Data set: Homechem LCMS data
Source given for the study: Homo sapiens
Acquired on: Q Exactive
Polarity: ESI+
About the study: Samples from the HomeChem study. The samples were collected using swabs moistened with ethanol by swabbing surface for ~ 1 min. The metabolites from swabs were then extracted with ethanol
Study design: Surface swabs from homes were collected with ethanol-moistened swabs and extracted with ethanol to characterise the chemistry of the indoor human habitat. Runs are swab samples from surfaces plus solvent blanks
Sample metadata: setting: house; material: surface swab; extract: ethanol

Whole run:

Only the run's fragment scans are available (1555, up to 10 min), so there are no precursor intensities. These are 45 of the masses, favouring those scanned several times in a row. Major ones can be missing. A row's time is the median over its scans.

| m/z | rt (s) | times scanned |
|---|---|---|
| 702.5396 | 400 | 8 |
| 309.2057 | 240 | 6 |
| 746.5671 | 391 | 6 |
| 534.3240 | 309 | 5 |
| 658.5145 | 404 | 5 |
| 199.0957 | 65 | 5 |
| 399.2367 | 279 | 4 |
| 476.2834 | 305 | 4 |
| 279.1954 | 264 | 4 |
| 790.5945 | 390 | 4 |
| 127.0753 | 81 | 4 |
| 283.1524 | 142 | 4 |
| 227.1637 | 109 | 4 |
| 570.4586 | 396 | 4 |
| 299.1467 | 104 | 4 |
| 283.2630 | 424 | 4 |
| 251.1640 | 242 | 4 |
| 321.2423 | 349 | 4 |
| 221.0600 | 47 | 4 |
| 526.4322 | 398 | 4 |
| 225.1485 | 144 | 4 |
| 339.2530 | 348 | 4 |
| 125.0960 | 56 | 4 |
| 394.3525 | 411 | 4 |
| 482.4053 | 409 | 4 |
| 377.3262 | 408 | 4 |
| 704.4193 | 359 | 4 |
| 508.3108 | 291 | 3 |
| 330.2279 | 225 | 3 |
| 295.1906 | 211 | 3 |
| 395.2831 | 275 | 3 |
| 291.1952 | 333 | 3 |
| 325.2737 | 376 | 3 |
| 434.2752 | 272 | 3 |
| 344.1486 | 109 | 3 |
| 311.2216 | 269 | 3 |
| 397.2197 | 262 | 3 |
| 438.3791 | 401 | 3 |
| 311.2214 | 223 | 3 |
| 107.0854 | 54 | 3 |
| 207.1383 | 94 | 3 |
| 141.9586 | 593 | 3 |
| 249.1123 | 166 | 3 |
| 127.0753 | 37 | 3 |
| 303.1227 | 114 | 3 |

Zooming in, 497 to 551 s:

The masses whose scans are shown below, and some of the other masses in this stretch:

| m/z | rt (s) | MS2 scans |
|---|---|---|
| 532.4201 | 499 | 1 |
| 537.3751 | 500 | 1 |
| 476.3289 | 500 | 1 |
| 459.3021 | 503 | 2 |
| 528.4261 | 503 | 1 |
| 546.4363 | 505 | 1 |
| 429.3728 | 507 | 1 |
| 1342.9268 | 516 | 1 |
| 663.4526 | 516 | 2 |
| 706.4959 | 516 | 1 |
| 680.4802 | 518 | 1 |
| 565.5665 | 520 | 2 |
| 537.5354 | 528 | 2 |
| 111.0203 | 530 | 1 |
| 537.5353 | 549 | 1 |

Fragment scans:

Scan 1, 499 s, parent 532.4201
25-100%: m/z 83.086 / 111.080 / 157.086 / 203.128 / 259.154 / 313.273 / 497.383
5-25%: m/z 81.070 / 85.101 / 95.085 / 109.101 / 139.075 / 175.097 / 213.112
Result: The ion is C29H58NO7+. Class: Glycerolipids.
Annotated peaks:
m/z 81.070 C6H9+
m/z 83.086 C6H11+
m/z 85.101 C6H13+
m/z 95.085 C7H11+
m/z 109.101 C8H13+
m/z 111.080 C7H11O+
m/z 139.075 C8H11O2+
m/z 157.086 C8H13O3+
m/z 175.097 C8H15O4+
m/z 203.128 C10H19O4+
m/z 213.112 C11H17O4+
m/z 259.154 C13H23O5+
m/z 313.273 C19H37O3+
m/z 497.383 C29H53O6+ loss of H2O + NH3

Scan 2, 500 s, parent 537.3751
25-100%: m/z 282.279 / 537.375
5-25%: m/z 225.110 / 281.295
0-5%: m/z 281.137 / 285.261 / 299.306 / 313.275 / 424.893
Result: Ion formula probably C29H54NaO7+.

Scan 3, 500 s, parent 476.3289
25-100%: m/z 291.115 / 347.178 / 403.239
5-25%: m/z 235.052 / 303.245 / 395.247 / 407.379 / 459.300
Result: Tentatively bis(2,4-ditert-butylphenyl) hydrogen phosphite, CC(C)(C)c1ccc(OP(O)Oc2ccc(C(C)(C)C)cc2C(C)(C)C)c(C(C)(C)C)c1 (C28H43O3P, [M+NH4]+). Class: Benzene and substituted derivatives.
Annotated peaks:
m/z 235.052 C12H12O3P+
m/z 291.115 C16H20O3P+
m/z 347.178 C20H28O3P+
m/z 403.239 C24H36O3P+ loss of C4H11N
m/z 459.300 C28H44O3P+ loss of NH3
Structure candidates for C28H43O3P [M+NH4]+, most likely first:
bis(2,4-ditert-butylphenyl) hydrogen phosphite, CC(C)(C)c1ccc(OP(O)Oc2ccc(C(C)(C)C)cc2C(C)(C)C)c(C(C)(C)C)c1: 0.56
something else: 0.44

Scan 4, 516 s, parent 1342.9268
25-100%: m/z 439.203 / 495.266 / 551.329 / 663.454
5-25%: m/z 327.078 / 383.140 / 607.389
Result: Tentatively Tris(2,4-di-tert-butylphenyl)phosphate, CC(C)(C)c1ccc(OP(=O)(Oc2ccc(C(C)(C)C)cc2C(C)(C)C)Oc2ccc(C(C)(C)C)cc2C(C)(C)C)c(C(C)(C)C)c1 (C42H63O4P, [2M+NH4]+). This ion alone may not settle the call.
Annotated peaks:
m/z 327.078 C18H16O4P+
m/z 383.140 C22H24O4P+
m/z 439.203 C26H32O4P+
m/z 495.266 C30H40O4P+

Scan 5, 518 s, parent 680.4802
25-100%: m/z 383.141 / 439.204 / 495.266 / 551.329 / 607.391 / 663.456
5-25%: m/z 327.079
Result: Appears at about the same time as scan 4, and the two masses fit one molecule, C42H63O4P, as [2M+NH4]+ there and [M+NH4]+ here. [M+NH4]+ of C42H63O4P, probably Tris(2,4-di-tert-butylphenyl)phosphate, CC(C)(C)c1ccc(OP(=O)(Oc2ccc(C(C)(C)C)cc2C(C)(C)C)Oc2ccc(C(C)(C)C)cc2C(C)(C)C)c(C(C)(C)C)c1. Class: Organic phosphoric acids and derivatives.
Annotated peaks:
m/z 327.079 C18H16O4P+
m/z 383.141 C22H24O4P+
m/z 439.204 C26H32O4P+
m/z 495.266 C30H40O4P+
m/z 551.329 C34H48O4P+
m/z 607.391 C38H56O4P+ loss of C4H11N
Structure candidates for C42H63O4P [M+NH4]+, most likely first:
Tris(2,4-di-tert-butylphenyl)phosphate, CC(C)(C)c1ccc(OP(=O)(Oc2ccc(C(C)(C)C)cc2C(C)(C)C)Oc2ccc(C(C)(C)C)cc2C(C)(C)C)c(C(C)(C)C)c1: 0.84
something else: 0.16

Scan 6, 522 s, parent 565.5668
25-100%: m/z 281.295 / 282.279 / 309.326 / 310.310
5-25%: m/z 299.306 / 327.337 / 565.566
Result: [M+H]+ of C36H72N2O2; probably N-[2-(hexadecanoylamino)ethyl]octadecanamide, CCCCCCCCCCCCCCCCCC(=O)NCCNC(=O)CCCCCCCCCCCCCCC or a near isomer. Class: Fatty Acyls.
Annotated peaks:
m/z 281.295 C18H37N2+
m/z 282.279 C18H36NO+
m/z 299.306 C18H39N2O+
m/z 309.326 C20H41N2+
m/z 310.310 C20H40NO+
m/z 327.337 C20H43N2O+
m/z 565.566 precursor

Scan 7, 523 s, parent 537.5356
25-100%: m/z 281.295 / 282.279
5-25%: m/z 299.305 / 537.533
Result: [M+H]+ of C34H68N2O2; probably N-[2-(hexadecanoylamino)ethyl]hexadecanamide, CCCCCCCCCCCCCCCC(=O)NCCNC(=O)CCCCCCCCCCCCCCC or a near isomer. Class: Fatty Acyls.
Annotated peaks:
m/z 281.295 C18H37N2+
m/z 282.279 C18H36NO+
m/z 299.305 C18H39N2O+
m/z 537.533 precursor

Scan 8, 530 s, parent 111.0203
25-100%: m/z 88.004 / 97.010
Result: Ion formula probably C2H8O3P+. This scan alone may not settle the call. Some main peaks are unassigned, so the spectrum may be mixed.

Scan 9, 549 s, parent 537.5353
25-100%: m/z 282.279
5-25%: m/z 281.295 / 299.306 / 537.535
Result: [M+H]+ of C34H68N2O2; probably N-[2-(hexadecanoylamino)ethyl]hexadecanamide, CCCCCCCCCCCCCCCC(=O)NCCNC(=O)CCCCCCCCCCCCCCC or a near isomer. Class: Fatty Acyls.
Annotated peaks:
m/z 281.295 C18H37N2+
m/z 282.279 C18H36NO+
m/z 299.306 C18H39N2O+
m/z 537.535 precursor

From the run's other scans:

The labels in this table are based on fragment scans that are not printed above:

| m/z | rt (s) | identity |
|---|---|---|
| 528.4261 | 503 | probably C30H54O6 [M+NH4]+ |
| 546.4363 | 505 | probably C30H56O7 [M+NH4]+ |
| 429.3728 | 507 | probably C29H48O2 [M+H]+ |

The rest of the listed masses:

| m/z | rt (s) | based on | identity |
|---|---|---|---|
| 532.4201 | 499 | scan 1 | C29H58NO7+ |
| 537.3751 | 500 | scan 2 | tentatively C29H54NaO7+ |
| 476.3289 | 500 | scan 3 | tentatively bis(2,4-ditert-butylphenyl) hydrogen phosphite, C28H43O3P [M+NH4]+, usually a lab contaminant |
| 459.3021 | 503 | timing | probably [M+H]+ of the molecule that gives 476.3289 (C28H43O3P), usually a lab contaminant |
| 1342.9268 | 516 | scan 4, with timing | probably [2M+NH4]+ of the molecule that gives 680.4802 (likely Tris(2,4-di-tert-butylphenyl)phosphate), usually a lab contaminant |
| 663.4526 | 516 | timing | probably [M+H]+ of the molecule that gives 680.4802 (likely Tris(2,4-di-tert-butylphenyl)phosphate), usually a lab contaminant |
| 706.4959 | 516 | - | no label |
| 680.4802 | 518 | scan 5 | likely Tris(2,4-di-tert-butylphenyl)phosphate, C42H63O4P [M+NH4]+, usually a lab contaminant |
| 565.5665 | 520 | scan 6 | likely N-[2-(hexadecanoylamino)ethyl]octadecanamide or an isomer, C36H72N2O2 [M+H]+, usually a lab contaminant |
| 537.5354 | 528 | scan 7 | likely N-[2-(hexadecanoylamino)ethyl]hexadecanamide or an isomer, C34H68N2O2 [M+H]+, usually a lab contaminant |
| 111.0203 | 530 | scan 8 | tentatively C2H8O3P+ (the spectrum may be mixed) |
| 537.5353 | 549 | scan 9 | likely N-[2-(hexadecanoylamino)ethyl]hexadecanamide or an isomer, C34H68N2O2 [M+H]+, usually a lab contaminant |

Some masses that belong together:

- At 500 s, 2 masses probably come from one molecule, tentatively bis(2,4-ditert-butylphenyl) hydrogen phosphite (C28H43O3P), usually a lab contaminant: 476.3289 [M+NH4]+ and 459.3021 [M+H]+.
- At 518 s, 3 masses probably come from one molecule, likely Tris(2,4-di-tert-butylphenyl)phosphate (C42H63O4P), usually a lab contaminant: 680.4802 [M+NH4]+, 663.4526 [M+H]+ and 1342.9268 [2M+NH4]+.